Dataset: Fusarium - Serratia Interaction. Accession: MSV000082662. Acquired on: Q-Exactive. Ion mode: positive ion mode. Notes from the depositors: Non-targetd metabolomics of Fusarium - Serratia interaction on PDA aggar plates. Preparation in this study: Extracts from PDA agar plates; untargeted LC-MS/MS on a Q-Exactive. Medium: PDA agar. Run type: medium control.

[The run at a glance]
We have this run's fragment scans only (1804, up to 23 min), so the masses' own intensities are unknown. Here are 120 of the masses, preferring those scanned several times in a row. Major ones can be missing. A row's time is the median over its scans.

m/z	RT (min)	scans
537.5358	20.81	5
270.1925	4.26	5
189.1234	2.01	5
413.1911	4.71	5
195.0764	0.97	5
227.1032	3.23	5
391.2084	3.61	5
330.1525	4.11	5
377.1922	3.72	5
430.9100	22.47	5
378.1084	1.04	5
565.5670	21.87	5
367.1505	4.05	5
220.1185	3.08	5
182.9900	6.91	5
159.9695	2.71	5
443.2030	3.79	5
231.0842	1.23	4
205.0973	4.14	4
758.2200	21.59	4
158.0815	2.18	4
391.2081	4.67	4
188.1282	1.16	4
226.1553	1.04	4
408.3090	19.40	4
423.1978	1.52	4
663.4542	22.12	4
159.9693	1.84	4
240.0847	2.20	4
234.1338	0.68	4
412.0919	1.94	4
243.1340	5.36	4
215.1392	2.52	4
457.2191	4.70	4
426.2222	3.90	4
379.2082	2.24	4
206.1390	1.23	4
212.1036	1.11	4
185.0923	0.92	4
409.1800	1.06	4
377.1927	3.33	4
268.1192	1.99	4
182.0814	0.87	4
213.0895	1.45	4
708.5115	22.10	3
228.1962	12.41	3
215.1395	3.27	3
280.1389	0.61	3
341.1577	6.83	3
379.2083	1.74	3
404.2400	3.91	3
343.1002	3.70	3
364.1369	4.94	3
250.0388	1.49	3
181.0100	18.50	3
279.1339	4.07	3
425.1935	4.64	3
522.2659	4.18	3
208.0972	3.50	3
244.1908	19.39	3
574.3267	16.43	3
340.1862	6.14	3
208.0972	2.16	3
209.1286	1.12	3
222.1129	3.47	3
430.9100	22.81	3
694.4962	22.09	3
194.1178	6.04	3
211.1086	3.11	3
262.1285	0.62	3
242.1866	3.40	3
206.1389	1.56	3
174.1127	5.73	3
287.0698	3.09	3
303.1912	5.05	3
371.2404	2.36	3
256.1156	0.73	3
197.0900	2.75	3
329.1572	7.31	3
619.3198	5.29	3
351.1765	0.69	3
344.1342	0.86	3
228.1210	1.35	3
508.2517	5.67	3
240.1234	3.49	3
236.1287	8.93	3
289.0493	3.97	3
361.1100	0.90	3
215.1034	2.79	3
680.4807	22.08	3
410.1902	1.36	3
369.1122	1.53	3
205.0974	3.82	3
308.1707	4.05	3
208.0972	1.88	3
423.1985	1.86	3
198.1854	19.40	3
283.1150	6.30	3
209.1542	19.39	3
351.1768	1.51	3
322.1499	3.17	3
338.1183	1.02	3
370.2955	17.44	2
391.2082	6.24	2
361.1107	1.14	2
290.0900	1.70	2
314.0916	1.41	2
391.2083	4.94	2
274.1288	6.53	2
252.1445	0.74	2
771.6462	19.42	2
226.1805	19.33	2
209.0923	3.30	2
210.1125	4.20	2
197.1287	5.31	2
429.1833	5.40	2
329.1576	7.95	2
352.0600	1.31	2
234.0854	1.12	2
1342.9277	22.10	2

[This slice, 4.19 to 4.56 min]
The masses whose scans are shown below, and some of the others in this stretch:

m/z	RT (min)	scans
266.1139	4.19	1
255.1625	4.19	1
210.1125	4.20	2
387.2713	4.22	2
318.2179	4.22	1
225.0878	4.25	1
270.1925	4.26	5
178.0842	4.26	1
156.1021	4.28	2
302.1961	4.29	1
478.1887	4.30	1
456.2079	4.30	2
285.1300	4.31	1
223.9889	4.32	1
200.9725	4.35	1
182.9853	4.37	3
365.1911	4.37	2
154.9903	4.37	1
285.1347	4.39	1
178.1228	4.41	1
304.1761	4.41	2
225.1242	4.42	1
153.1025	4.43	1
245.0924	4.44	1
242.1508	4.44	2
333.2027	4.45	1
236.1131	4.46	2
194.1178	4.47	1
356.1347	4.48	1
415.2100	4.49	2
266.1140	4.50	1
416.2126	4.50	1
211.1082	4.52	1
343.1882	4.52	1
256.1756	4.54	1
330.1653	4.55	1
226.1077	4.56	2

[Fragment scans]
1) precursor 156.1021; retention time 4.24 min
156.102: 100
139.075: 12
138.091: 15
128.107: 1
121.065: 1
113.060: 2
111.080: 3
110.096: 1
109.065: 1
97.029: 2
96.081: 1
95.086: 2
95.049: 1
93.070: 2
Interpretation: Likely formula C8H13NO2 ([M+H]+, ion C8H14NO2+). Confidence 0.96.
Assigned peaks: 93.070 C7H9+; 95.049 C6H7O+; 95.086 C7H11+; 96.081 C6H10N+; 97.029 C5H5O2+; 109.065 C7H9O+; 110.096 C7H12N+; 111.080 C7H11O+; 113.060 C6H9O2+; 121.065 C8H9O+; 128.107 C7H14NO+; 138.091 C8H12NO+; 139.075 C8H11O2+; 156.102 precursor

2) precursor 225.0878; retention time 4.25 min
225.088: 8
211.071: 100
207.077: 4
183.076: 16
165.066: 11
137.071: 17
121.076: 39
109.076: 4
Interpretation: Likely formula C10H12N2O4 ([M+H]+, ion C10H13N2O4+). Confidence 0.78.
Assigned peaks: 109.076 C6H9N2+; 121.076 C7H9N2+; 137.071 C7H9N2O+; 165.066 C8H9N2O2+; 183.076 C8H11N2O3+; 211.071 C9H11N2O4+; 225.088 precursor

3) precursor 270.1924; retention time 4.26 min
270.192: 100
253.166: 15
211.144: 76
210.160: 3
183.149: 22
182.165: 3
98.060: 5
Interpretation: The ion is C12H24N5O2+. Confidence 1.00. Likely class: Carboxylic acids and derivatives.
Assigned peaks: 98.060 C5H8NO+; 183.149 C10H19N2O+; 210.160 C11H20N3O+; 211.144 C11H19N2O2+; 253.166 C12H21N4O2+; 270.192 precursor

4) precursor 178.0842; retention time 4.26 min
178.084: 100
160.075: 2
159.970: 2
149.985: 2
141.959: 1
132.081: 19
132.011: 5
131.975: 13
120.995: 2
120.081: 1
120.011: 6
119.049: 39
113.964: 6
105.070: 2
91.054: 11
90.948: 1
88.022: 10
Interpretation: Comes out with scan 1, and together they fit one molecule, C8H13NO2, as [M+H]+ there and [M+Na]+ here. So this ion is probably C8H13NNaO2+.

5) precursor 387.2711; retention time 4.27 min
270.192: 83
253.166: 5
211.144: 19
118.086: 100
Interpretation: Best ion formula, uncertain: C17H35N6O4+. Confidence 0.64.
Assigned peaks: 118.086 C5H12NO2+; 211.144 C11H19N2O2+; 253.166 C12H21N4O2+; 270.192 C12H24N5O2+

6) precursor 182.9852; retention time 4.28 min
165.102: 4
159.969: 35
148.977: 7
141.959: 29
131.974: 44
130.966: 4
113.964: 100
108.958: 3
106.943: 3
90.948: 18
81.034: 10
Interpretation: Probably not a sample metabolite as such: iron adduct ion, FeC5H7N2O2+. Confidence 0.91.

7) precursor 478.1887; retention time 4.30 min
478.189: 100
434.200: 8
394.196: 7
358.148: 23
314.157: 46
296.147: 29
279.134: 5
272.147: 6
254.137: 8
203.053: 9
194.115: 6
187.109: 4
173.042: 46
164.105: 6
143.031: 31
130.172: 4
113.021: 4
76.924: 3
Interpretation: Likely formula C18H33NO12 ([M+Na]+, ion C18H33NNaO12+). This ion alone may not settle the call. Confidence 0.85.
Assigned peaks: 113.021 C3H6NaO3+; 143.031 C4H8NaO4+; 164.105 C8H15NNaO+; 173.042 C5H10NaO5+; 187.109 C11H16NaO+; 194.115 C9H17NNaO2+; 203.053 C6H12NaO6+; 254.137 C11H21NNaO4+; 272.147 C11H23NNaO5+; 296.147 C13H23NNaO5+; 314.157 C13H25NNaO6+; 358.148 C14H25NNaO8+; 434.200 C17H33NNaO10+; 478.189 precursor

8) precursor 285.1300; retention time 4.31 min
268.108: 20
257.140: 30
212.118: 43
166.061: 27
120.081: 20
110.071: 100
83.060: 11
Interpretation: Small ions: 110.071 C5H8N3+, 83.060 C4H7N2+.

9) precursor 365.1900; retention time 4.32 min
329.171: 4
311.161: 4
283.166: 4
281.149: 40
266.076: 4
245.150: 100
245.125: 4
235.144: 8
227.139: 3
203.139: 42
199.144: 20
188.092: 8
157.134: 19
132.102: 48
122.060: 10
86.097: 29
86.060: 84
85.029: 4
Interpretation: Likely formula C15H28N2O8 ([M+H]+, ion C15H29N2O8+). Confidence 0.94.
Assigned peaks: 85.029 C4H5O2+; 86.060 C4H8NO+; 86.097 C5H12N+; 122.060 C7H8NO+; 132.102 C6H14NO2+; 157.134 C8H17N2O+; 188.092 C8H14NO4+; 199.144 C10H19N2O2+; 203.139 C9H19N2O3+; 235.144 C13H19N2O2+; 245.150 C11H21N2O4+; 281.149 C14H21N2O4+; 329.171 C15H25N2O6+

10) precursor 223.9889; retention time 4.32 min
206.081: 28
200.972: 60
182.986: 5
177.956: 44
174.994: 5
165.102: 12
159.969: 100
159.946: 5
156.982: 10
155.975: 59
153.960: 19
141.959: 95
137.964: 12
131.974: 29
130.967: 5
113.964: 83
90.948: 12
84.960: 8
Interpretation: Likely inorganic or metal-containing ion. Confidence 0.80.

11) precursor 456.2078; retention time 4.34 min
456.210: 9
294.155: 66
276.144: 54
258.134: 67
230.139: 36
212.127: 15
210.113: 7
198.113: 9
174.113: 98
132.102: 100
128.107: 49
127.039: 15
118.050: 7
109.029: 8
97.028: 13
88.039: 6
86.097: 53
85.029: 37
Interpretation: Comes out with scan 7, and the two masses fit one molecule, C18H33NO12, as [M+Na]+ there and [M+H]+ here. That would make the ion C18H34NO12+.
Chance of each structure for C18H33NO12 [M+H]+: CC(C)CC(NC1OC(CO)C(OC2OC(CO)C(O)C(O)C2O)C(O)C1O)C(=O)O, p=0.17; other, p=0.83
Assigned peaks: 85.029 C4H5O2+; 86.097 C5H12N+; 88.039 C3H6NO2+; 97.028 C5H5O2+; 109.029 C6H5O2+; 118.050 C4H8NO3+; 127.039 C6H7O3+; 128.107 C7H14NO+; 132.102 C6H14NO2+; 174.113 C8H16NO3+; 198.113 C10H16NO3+; 210.113 C11H16NO3+; 212.127 C11H18NO3+; 230.139 C11H20NO4+; 258.134 C12H20NO5+; 276.144 C12H22NO6+; 294.155 C12H24NO7+; 456.210 precursor

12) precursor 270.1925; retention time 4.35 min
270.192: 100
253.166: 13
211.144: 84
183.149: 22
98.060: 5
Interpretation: Tentatively cyclo(L-Leu-Arg), CC(C)CC1NC(=O)C(CCCNC(=N)N)NC1=O or a related isomer (C12H23N5O2, [M+H]+). Confidence 0.51.
Chance of each structure for C12H23N5O2 [M+H]+: cyclo(L-Leu-Arg), CC(C)CC1NC(=O)C(CCCNC(=N)N)NC1=O, p=0.36; CCC(C)C1NC(=O)C(CCCNC(=N)N)NC1=O (in silico), p=0.08; other, p=0.56
Assigned peaks: 98.060 C5H8NO+; 183.149 C10H19N2O+; 211.144 C11H19N2O2+; 253.166 C12H21N4O2+; 270.192 precursor

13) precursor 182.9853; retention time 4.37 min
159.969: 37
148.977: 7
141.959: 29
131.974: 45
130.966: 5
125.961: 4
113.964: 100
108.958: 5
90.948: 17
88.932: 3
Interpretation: Probably not a sample metabolite as such: iron adduct ion, FeC5H7N2O2+. Confidence 0.91.

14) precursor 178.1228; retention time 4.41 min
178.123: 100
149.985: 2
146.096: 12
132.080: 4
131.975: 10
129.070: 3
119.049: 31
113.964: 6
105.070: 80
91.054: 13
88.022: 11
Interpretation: Likely formula C11H15NO ([M+H]+, ion C11H16NO+). Confidence 0.96.
Assigned peaks: 91.054 C7H7+; 105.070 C8H9+; 119.049 C8H7O+; 132.080 C9H10N+; 146.096 C10H12N+; 178.123 precursor

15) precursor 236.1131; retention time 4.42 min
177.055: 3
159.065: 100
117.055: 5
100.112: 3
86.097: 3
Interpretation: [M+NH4]+ of C9H14O6; best candidate, uncertain: triacetin, CC(=O)OCC(COC(C)=O)OC(C)=O. Confidence 0.61.
Chance of each structure for C9H14O6 [M+NH4]+: triacetin, CC(=O)OCC(COC(C)=O)OC(C)=O, p=0.61; other, p=0.39
Assigned peaks: 117.055 C5H9O3+; 159.065 C7H11O4+

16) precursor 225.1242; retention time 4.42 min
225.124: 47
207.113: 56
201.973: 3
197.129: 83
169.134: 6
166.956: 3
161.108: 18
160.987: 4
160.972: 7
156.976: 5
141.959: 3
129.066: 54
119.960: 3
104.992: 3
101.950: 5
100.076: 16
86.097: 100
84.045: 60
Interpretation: Best ion formula, uncertain: C11H17N2O3+. Confidence 0.69.
Assigned peaks: 84.045 C4H6NO+; 86.097 C5H12N+; 100.076 C5H10NO+; 129.066 C5H9N2O2+; 161.108 C10H13N2+; 169.134 C9H17N2O+; 197.129 C10H17N2O2+; 207.113 C11H15N2O2+; 225.124 precursor

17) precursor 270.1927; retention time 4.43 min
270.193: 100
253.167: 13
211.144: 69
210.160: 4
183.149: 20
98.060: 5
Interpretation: Tentatively cyclo(L-Leu-Arg), CC(C)CC1NC(=O)C(CCCNC(=N)N)NC1=O or a related isomer (C12H23N5O2, [M+H]+). Confidence 0.51. Likely class: Carboxylic acids and derivatives.
Chance of each structure for C12H23N5O2 [M+H]+: cyclo(L-Leu-Arg), CC(C)CC1NC(=O)C(CCCNC(=N)N)NC1=O, p=0.36; CCC(C)C1NC(=O)C(CCCNC(=N)N)NC1=O (in silico), p=0.08; other, p=0.56
Assigned peaks: 98.060 C5H8NO+; 183.149 C10H19N2O+; 210.160 C11H20N3O+; 211.144 C11H19N2O2+; 253.167 C12H21N4O2+; 270.193 precursor

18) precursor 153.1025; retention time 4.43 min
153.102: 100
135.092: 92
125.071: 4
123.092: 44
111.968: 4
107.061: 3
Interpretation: Likely formula C8H12N2O ([M+H]+, ion C8H13N2O+). Confidence 0.95.
Assigned peaks: 123.092 C7H11N2+; 125.071 C6H9N2O+; 135.092 C8H11N2+; 153.102 precursor

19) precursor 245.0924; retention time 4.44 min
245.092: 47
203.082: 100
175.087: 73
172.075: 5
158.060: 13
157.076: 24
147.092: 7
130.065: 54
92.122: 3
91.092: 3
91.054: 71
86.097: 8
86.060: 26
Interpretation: Likely formula C13H12N2O3 ([M+H]+, ion C13H13N2O3+). Confidence 0.75.
Chance of each structure for C13H12N2O3 [M+H]+: 1-acetyl-3-benzylidenepiperazine-2,5-dione, CC(=O)N1CC(=O)NC(=Cc2ccccc2)C1=O, p=0.48; other, p=0.52
Assigned peaks: 86.060 C4H8NO+; 91.054 C7H7+; 130.065 C9H8N+; 147.092 C9H11N2+; 157.076 C10H9N2+; 158.060 C10H8NO+; 175.087 C10H11N2O+; 203.082 C11H11N2O2+; 245.092 precursor

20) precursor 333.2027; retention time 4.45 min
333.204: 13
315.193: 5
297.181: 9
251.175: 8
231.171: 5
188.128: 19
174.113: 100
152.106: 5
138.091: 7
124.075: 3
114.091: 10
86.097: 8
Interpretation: Likely formula C15H28N2O6 ([M+H]+, ion C15H29N2O6+). Confidence 0.99.
Assigned peaks: 86.097 C5H12N+; 114.091 C6H12NO+; 138.091 C8H12NO+; 152.106 C9H14NO+; 174.113 C8H16NO3+; 188.128 C9H18NO3+; 231.171 C11H23N2O3+; 251.175 C14H23N2O2+; 297.181 C15H25N2O4+; 315.193 C15H27N2O5+; 333.204 precursor

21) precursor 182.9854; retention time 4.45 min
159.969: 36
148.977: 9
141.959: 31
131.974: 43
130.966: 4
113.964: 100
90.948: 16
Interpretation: Likely inorganic or metal-containing ion. Confidence 0.80.

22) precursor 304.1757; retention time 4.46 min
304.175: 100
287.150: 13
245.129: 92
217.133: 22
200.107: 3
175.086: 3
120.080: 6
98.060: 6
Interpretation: Neutral losses: NH3 to 287.150.

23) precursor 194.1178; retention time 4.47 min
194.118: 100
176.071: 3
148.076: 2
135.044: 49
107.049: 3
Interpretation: Tentatively (4-carboxyphenyl)methyl-trimethylazanium, C[N+](C)(C)Cc1ccc(C(=O)O)cc1 or a related isomer (C11H16NO2, [M]+). Confidence 0.52.
Chance of each structure for C11H16NO2 [M]+: (4-carboxyphenyl)methyl-trimethylazanium, C[N+](C)(C)Cc1ccc(C(=O)O)cc1, p=0.34; (3-carboxyphenyl)methyl-trimethylazanium, C[N+](C)(C)Cc1cccc(C(=O)O)c1, p=0.06; other, p=0.60
Assigned peaks: 107.049 C7H7O+; 135.044 C8H7O2+; 148.076 C9H10NO+; 194.118 precursor

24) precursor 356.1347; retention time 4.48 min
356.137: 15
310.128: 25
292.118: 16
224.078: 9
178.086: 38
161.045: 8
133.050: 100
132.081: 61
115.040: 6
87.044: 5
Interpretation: Likely formula C16H21NO8 ([M+H]+, ion C16H22NO8+). Confidence 0.84.
Chance of each structure for C16H21NO8 [M+H]+: O=C(OCC(O)C(O)C(O)C(O)C(=O)O)C1Cc2ccccc2CN1 (in silico), p=0.09; O=C(O)C1Cc2ccccc2CN1C(=O)C(O)C(O)C(O)C(O)CO (in silico), p=0.09; other, p=0.82
Assigned peaks: 87.044 C4H7O2+; 115.040 C5H7O3+; 132.081 C9H10N+; 133.050 C5H9O4+; 161.045 C6H9O5+; 178.086 C10H12NO2+; 292.118 C15H18NO5+; 310.128 C15H20NO6+; 356.137 precursor

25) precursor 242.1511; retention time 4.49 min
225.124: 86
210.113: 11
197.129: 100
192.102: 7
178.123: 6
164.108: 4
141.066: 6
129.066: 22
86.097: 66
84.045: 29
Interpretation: Tentatively CC(C)CC1NC(=O)C(CCC(N)=O)NC1=O or a related isomer (C11H19N3O3, [M+H]+). Confidence 0.63.
Assigned peaks: 84.045 C4H6NO+; 86.097 C5H12N+; 129.066 C5H9N2O2+; 141.066 C6H9N2O2+; 197.129 C10H17N2O2+; 225.124 C11H17N2O3+

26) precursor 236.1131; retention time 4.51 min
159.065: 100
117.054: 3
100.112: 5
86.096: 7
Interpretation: [M+NH4]+ of C9H14O6; best candidate, uncertain: triacetin, CC(=O)OCC(COC(C)=O)OC(C)=O. Confidence 0.61.
Chance of each structure for C9H14O6 [M+NH4]+: triacetin, CC(=O)OCC(COC(C)=O)OC(C)=O, p=0.61; other, p=0.39
Assigned peaks: 159.065 C7H11O4+

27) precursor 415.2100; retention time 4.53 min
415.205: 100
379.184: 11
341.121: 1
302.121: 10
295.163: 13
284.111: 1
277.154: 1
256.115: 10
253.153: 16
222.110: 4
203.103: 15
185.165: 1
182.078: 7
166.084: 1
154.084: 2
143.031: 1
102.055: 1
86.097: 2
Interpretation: Small ions: 102.055 C4H8NO2+, 86.097 C5H12N+.

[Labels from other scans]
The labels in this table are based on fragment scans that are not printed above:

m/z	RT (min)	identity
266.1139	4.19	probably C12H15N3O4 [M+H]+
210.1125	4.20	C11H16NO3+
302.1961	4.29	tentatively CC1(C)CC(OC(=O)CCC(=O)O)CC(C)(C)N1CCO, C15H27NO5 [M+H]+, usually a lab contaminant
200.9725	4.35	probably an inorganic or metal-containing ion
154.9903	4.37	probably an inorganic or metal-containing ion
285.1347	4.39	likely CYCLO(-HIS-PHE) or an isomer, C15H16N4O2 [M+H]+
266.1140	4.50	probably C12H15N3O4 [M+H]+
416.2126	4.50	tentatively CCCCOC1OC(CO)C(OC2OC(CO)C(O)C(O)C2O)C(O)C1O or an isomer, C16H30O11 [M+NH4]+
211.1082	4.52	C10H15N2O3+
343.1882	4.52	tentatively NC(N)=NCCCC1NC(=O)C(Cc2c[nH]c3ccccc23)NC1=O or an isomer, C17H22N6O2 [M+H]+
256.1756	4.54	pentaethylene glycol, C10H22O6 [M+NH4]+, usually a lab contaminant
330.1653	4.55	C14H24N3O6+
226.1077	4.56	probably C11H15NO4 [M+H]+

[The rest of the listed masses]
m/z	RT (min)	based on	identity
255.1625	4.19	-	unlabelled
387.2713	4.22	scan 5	tentatively C17H35N6O4+
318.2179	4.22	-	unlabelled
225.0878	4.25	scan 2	probably C10H12N2O4 [M+H]+
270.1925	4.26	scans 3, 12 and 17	tentatively cyclo(L-Leu-Arg) or an isomer, C12H23N5O2 [M+H]+
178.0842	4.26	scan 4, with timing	probably [M+Na]+ of the molecule that gives 156.1021 (C8H13NO2)
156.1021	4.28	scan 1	probably C8H13NO2 [M+H]+
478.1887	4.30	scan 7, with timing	probably [M+Na]+ of the molecule that gives 456.2079 (C18H33NO12)
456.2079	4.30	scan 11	probably C18H33NO12 [M+H]+
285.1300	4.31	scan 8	unlabelled
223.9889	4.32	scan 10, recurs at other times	probably an inorganic or metal-containing ion (perhaps background, or a peak's tail)
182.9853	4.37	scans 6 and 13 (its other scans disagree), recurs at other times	probably an iron adduct ion (perhaps background, or a peak's tail)
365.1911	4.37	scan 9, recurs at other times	probably C15H28N2O8 [M+H]+ (perhaps background, or a peak's tail)
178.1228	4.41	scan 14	probably C11H15NO [M+H]+
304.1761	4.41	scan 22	unlabelled
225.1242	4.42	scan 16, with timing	probably [M+H-NH3]+ of the molecule that gives 242.1508 (tentatively CC(C)CC1NC(=O)C(CCC(N)=O)NC1=O or an isomer)
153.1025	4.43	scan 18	probably C8H12N2O [M+H]+
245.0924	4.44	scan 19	probably C13H12N2O3 [M+H]+
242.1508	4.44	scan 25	tentatively CC(C)CC1NC(=O)C(CCC(N)=O)NC1=O or an isomer, C11H19N3O3 [M+H]+
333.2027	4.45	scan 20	probably C15H28N2O6 [M+H]+
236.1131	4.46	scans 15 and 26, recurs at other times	tentatively triacetin, C9H14O6 [M+NH4]+ (perhaps background, or a peak's tail)
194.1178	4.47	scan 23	tentatively (4-carboxyphenyl)methyl-trimethylazanium or an isomer, C11H16NO2 [M]+, usually a lab contaminant
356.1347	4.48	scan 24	probably C16H21NO8 [M+H]+
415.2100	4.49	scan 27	unlabelled

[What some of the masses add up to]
- At 4.28 min, 2 masses probably come from one molecule, C8H13NO2: 156.1021 [M+H]+ and 178.0842 [M+Na]+.
- At 4.30 min, 2 masses probably come from one molecule, C18H33NO12: 456.2079 [M+H]+ and 478.1887 [M+Na]+.
- At 4.44 min, 2 masses probably come from one molecule, tentatively CC(C)CC1NC(=O)C(CCC(N)=O)NC1=O or an isomer (C11H19N3O3): 242.1508 [M+H]+ and 225.1242 [M+H-NH3]+.